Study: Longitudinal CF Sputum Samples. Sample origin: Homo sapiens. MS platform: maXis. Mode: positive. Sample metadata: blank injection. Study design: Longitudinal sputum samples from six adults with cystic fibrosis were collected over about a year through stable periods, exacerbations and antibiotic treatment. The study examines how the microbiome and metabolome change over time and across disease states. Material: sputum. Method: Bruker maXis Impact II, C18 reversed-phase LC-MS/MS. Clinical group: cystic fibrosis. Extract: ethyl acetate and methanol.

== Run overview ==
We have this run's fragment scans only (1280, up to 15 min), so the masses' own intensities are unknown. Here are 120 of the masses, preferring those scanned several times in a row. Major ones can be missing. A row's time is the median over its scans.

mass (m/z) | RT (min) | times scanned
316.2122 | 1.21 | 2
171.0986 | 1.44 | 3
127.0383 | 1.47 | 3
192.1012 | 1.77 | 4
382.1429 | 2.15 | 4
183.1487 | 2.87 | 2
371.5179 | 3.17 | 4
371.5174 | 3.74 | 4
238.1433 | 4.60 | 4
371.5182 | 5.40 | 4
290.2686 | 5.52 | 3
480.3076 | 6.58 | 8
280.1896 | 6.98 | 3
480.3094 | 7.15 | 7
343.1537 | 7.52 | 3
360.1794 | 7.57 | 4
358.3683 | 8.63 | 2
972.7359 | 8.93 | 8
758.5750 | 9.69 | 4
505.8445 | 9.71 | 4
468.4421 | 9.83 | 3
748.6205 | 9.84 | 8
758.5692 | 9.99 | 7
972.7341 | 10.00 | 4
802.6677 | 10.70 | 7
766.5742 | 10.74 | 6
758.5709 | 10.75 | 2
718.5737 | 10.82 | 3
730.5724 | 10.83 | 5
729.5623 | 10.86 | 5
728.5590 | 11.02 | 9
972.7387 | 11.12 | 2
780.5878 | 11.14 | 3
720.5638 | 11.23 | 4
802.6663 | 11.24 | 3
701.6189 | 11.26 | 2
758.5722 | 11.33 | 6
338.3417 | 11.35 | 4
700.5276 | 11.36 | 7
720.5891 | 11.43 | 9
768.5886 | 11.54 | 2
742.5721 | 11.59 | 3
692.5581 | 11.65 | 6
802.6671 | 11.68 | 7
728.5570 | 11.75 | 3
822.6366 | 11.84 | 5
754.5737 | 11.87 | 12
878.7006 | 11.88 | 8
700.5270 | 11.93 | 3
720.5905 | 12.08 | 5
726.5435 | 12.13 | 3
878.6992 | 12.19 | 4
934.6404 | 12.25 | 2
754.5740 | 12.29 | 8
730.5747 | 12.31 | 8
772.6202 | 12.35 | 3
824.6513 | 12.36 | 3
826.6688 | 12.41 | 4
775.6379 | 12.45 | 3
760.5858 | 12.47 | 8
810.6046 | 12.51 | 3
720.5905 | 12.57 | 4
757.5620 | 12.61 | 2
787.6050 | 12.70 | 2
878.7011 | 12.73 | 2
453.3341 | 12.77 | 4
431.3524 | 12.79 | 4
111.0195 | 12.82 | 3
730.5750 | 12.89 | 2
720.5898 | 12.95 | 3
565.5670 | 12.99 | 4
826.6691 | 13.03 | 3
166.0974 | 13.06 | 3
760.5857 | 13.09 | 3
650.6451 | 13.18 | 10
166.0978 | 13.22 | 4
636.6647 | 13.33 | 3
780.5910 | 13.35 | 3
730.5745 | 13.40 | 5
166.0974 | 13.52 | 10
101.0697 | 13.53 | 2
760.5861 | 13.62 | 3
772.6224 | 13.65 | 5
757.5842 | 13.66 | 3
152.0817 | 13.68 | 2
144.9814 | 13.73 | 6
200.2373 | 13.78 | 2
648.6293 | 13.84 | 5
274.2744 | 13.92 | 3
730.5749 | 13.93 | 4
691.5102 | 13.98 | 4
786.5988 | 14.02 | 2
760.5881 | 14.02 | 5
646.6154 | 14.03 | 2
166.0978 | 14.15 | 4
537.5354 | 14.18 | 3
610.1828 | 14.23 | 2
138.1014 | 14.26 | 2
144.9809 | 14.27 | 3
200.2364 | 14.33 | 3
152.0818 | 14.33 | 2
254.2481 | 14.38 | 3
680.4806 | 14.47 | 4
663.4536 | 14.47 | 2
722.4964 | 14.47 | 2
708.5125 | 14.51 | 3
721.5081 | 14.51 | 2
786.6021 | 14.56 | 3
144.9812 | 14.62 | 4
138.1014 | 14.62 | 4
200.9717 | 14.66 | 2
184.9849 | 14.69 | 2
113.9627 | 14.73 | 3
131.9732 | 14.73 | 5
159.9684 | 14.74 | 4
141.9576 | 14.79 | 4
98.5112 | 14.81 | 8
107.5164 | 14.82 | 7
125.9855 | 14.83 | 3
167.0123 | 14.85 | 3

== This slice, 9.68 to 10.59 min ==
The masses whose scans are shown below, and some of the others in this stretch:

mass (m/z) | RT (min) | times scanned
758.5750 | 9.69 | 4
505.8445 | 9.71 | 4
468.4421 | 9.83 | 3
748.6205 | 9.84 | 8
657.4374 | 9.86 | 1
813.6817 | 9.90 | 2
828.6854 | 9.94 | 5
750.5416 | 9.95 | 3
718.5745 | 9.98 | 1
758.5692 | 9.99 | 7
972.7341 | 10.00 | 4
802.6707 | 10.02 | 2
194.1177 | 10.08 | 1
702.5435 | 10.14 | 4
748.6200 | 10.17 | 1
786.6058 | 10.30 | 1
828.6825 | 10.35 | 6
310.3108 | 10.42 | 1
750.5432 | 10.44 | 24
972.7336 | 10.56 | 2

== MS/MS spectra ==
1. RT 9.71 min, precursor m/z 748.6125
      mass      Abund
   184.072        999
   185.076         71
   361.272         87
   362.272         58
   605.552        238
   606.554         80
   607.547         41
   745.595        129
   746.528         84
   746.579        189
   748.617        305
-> Likely formula C42H86NO7P ([M+H]+, ion C42H87NO7P+). Likely class: Glycerophospholipids.
Peak formulas, by exact mass: m/z 361.272 C23H37O3+ | m/z 605.552 C39H73O4+ | m/z 748.617 C42H87NO7P+ (precursor)

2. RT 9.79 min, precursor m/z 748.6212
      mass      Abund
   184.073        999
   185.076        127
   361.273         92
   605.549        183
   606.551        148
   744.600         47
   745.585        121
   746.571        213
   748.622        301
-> [M+H]+ of PC O-34:0, C42H86NO7P (rule-based lipid annotation).
Peak formulas, by exact mass: m/z 361.273 C23H37O3+ | m/z 605.549 C39H73O4+ | m/z 748.622 C42H87NO7P+ (precursor)

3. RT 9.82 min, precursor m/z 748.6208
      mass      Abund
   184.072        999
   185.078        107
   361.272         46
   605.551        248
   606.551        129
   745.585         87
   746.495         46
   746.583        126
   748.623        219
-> [M+H]+ of PC O-34:0, C42H86NO7P (rule-based lipid annotation). Only the total of carbons and double bonds is known.
Peak formulas, by exact mass: m/z 361.272 C23H37O3+ | m/z 605.551 C39H73O4+ | m/z 748.623 C42H87NO7P+ (precursor)

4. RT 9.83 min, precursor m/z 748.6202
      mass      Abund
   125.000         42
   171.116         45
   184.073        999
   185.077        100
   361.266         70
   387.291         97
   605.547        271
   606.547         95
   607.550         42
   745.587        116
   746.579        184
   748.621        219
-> Level 3: PC O-34:0 | C42H86NO7P | [M+H]+. Only the total of carbons and double bonds is known.
Peak formulas, by exact mass: m/z 125.000 C2H6O4P+ | m/z 171.116 C13H15+ | m/z 605.547 C39H73O4+ | m/z 748.621 C42H87NO7P+ (precursor)

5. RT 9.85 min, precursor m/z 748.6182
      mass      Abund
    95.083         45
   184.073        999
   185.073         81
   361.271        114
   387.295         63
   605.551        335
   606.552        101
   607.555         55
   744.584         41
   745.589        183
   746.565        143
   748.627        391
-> ether phosphatidylcholine; PC O-34:0; C42H86NO7P; [M+H]+.
Peak formulas, by exact mass: m/z 361.271 C23H37O3+ | m/z 605.551 C39H73O4+ | m/z 748.627 C42H87NO7P+ (precursor)

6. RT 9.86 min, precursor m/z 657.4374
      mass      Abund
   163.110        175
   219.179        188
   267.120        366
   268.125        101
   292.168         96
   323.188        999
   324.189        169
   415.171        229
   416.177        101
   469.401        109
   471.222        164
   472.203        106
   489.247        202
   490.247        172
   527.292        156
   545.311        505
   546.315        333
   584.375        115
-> Composition C39H61O8+; not identified further. A better scan would help confirm this.

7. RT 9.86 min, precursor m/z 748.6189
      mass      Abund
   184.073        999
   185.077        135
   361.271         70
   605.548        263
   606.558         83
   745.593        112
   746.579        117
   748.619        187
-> Lipid: PC O-34:0 (C42H86NO7P, [M+H]+). Only the total of carbons and double bonds is known.
Peak formulas, by exact mass: m/z 361.271 C23H37O3+ | m/z 605.548 C39H73O4+ | m/z 606.558 C35H77NO4P+ | m/z 748.619 C42H87NO7P+ (precursor)

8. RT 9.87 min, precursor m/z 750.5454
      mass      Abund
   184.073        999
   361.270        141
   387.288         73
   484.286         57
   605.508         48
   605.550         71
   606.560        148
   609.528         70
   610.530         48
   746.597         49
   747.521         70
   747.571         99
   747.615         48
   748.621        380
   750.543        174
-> Best ion formula, uncertain: C43H77NO7P+. A better scan would help confirm this.
Peak formulas, by exact mass: m/z 361.270 C23H37O3+ | m/z 387.288 C25H39O3+ | m/z 605.550 C39H73O4+ | m/z 606.560 C42H72NO+ | m/z 610.530 C37H73NO3P+ | m/z 750.543 C43H77NO7P+ (precursor)

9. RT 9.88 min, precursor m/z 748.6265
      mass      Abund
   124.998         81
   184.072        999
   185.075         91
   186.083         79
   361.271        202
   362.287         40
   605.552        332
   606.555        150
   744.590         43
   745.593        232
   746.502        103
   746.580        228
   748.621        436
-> Likely formula C42H86NO7P ([M+H]+, ion C42H87NO7P+). Likely class: Glycerophospholipids.
Peak formulas, by exact mass: m/z 124.998 C2H6O4P+ | m/z 361.271 C23H37O3+ | m/z 605.552 C39H73O4+ | m/z 748.621 C42H87NO7P+ (precursor)

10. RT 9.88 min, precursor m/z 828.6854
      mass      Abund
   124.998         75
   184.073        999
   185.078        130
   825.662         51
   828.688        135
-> Best ion formula, uncertain: C48H95NO7P+.
Peak formulas, by exact mass: m/z 124.998 C2H6O4P+ | m/z 828.688 C48H95NO7P+ (precursor)

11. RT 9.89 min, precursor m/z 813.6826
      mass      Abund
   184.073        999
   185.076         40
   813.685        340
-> SM 42:2;O2, C47H93N2O6P, [M+H]+; sphingomyelin by its class-specific fragments.

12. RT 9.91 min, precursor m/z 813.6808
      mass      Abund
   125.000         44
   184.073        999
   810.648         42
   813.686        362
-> Fragments are those of a sphingomyelin. Mass fits SM 42:2;O2, C47H93N2O6P, as [M+H]+. Only the total of carbons and double bonds is known.
Peak formulas, by exact mass: m/z 125.000 C2H6O4P+ | m/z 813.686 C47H94N2O6P+ (precursor)

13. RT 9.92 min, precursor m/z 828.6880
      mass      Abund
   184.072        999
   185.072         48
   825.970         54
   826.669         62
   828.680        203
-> Best ion formula, uncertain: C48H95NO7P+.

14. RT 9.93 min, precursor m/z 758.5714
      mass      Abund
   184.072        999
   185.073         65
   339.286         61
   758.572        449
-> Level 3: PC 34:2 | C42H80NO8P | [M+H]+.
Peak formulas, by exact mass: m/z 339.286 C21H39O3+ | m/z 758.572 C42H81NO8P+ (precursor)

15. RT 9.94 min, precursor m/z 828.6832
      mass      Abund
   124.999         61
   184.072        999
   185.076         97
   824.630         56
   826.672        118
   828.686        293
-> Lipid: PC O-40:2 (C48H94NO7P, [M+H]+).
Peak formulas, by exact mass: m/z 124.999 C2H6O4P+ | m/z 828.686 C48H95NO7P+ (precursor)

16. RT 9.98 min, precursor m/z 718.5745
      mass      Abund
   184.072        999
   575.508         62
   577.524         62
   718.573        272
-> Level 3: PC O-32:1 | C40H80NO7P | [M+H]+.

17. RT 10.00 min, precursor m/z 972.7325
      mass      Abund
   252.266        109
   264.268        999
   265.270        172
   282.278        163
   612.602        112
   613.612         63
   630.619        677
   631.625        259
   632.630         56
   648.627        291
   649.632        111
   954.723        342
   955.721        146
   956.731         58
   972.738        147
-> Likely formula C54H101NO13 ([M+H]+, ion C54H102NO13+). Likely class: Sphingolipids.
Peak formulas, by exact mass: m/z 252.266 C17H34N+ | m/z 264.268 C18H34N+ | m/z 282.278 C18H36NO+ | m/z 612.602 C42H78NO+ | m/z 613.612 C39H81O4+ | m/z 630.619 C42H80NO2+ | m/z 648.627 C42H82NO3+ | m/z 954.723 C54H100NO12+ | m/z 972.738 C54H102NO13+ (precursor)

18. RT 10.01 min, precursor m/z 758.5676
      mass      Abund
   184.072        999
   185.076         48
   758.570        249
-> phosphatidylcholine; PC 34:2; C42H80NO8P; [M+H]+. Sum composition; the individual chains are not resolved.

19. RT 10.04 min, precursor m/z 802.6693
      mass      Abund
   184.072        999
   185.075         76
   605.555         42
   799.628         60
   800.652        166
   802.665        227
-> Lipid: PC O-38:1 (C46H92NO7P, [M+H]+). Sum composition; the individual chains are not resolved.

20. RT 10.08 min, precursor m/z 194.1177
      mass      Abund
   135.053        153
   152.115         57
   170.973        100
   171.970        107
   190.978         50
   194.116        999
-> Best ion formula, uncertain: C11H16NO2+.

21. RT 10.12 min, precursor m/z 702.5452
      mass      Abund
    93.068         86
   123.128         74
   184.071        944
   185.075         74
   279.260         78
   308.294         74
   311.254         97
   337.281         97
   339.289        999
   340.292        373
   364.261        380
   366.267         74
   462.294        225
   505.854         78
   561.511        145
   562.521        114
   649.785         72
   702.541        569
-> Best ion formula, uncertain: C39H77NO7P+. Likely class: Glycerophospholipids.
Peak formulas, by exact mass: m/z 93.068 C7H9+ | m/z 308.294 C20H38NO+ | m/z 339.289 C21H39O3+ | m/z 462.294 C23H45NO6P+ | m/z 562.521 C36H68NO3+ | m/z 702.541 C39H77NO7P+ (precursor)

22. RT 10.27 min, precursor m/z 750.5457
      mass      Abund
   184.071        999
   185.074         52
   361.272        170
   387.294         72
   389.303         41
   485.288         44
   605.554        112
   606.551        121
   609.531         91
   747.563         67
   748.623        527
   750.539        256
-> Best ion formula, uncertain: C40H81NO7PS+.
Peak formulas, by exact mass: m/z 361.272 C23H37O3+ | m/z 387.294 C22H43O3S+ | m/z 389.303 C25H41O3+ | m/z 606.551 C35H77NO4P+ | m/z 750.539 C40H81NO7PS+ (precursor)

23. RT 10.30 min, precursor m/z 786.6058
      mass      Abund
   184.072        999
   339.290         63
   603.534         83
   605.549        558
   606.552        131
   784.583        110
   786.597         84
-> Composition C44H85NO8P+; not identified further. Likely class: Glycerophospholipids.
Peak formulas, by exact mass: m/z 339.290 C21H39O3+ | m/z 603.534 C39H71O4+ | m/z 605.549 C39H73O4+ | m/z 786.597 C44H85NO8P+ (precursor)

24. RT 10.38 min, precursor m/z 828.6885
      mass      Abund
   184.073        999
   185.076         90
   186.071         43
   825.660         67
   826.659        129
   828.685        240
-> Best ion formula, uncertain: C48H95NO7P+.

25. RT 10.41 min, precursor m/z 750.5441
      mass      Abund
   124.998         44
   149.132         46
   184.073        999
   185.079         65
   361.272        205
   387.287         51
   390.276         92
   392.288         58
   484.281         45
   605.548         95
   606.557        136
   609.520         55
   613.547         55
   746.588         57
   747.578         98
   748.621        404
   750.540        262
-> Best ion formula, uncertain: C40H81NO7PS+.
Peak formulas, by exact mass: m/z 149.132 C11H17+ | m/z 185.079 C9H13O4+ | m/z 361.272 C23H37O3+ | m/z 484.281 C22H47NO6PS+ | m/z 750.540 C40H81NO7PS+ (precursor)

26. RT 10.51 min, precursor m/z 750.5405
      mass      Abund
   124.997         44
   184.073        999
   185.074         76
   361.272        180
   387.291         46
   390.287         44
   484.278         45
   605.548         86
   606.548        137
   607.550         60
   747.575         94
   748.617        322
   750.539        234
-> Composition C43H77NO7P+; not identified further. Likely class: Glycerophospholipids. A better scan would help confirm this.
Peak formulas, by exact mass: m/z 361.272 C23H37O3+ | m/z 484.278 C25H43NO6P+ | m/z 605.548 C39H73O4+ | m/z 750.539 C43H77NO7P+ (precursor)

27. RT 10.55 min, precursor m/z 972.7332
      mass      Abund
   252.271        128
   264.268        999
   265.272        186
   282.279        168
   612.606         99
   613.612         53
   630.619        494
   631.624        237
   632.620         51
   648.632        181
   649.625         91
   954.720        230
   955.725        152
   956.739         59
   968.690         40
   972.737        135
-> Likely formula C54H101NO13 ([M+H]+, ion C54H102NO13+). Likely class: Sphingolipids.
Peak formulas, by exact mass: m/z 264.268 C18H34N+ | m/z 282.279 C18H36NO+ | m/z 612.606 C42H78NO+ | m/z 613.612 C39H81O4+ | m/z 630.619 C42H80NO2+ | m/z 648.632 C42H82NO3+ | m/z 954.720 C54H100NO12+ | m/z 972.737 C54H102NO13+ (precursor)

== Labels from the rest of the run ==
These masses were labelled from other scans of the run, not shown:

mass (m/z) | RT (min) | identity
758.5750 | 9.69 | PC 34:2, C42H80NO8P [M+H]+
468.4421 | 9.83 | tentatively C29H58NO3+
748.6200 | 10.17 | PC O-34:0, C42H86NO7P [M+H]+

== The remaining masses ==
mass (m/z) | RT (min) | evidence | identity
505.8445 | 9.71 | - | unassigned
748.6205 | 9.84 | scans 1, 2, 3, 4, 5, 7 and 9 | PC O-34:0, C42H86NO7P [M+H]+
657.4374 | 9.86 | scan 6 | probably C39H61O8+
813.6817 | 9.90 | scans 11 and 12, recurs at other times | SM 42:2;O2, C47H93N2O6P [M+H]+ (perhaps background, or a peak's tail)
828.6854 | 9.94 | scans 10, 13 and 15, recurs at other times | PC O-40:2, C48H94NO7P [M+H]+ (perhaps background, or a peak's tail)
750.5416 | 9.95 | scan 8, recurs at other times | tentatively C43H77NO7P+ (perhaps background, or a peak's tail)
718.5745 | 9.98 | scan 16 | PC O-32:1, C40H80NO7P [M+H]+
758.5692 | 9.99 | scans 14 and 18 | PC 34:2, C42H80NO8P [M+H]+
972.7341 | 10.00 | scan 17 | probably C54H101NO13 [M+H]+
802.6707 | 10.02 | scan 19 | PC O-38:1, C46H92NO7P [M+H]+
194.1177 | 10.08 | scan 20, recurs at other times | tentatively C11H16NO2+ (perhaps background, or a peak's tail)
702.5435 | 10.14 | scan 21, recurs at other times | tentatively C39H77NO7P+ (perhaps background, or a peak's tail)
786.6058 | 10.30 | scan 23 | C44H85NO8P+
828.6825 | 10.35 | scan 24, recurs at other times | tentatively C48H95NO7P+ (perhaps background, or a peak's tail)
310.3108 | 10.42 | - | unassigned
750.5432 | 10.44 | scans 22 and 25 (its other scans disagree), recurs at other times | tentatively C40H81NO7PS+ (perhaps background, or a peak's tail)
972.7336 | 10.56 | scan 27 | probably C54H101NO13 [M+H]+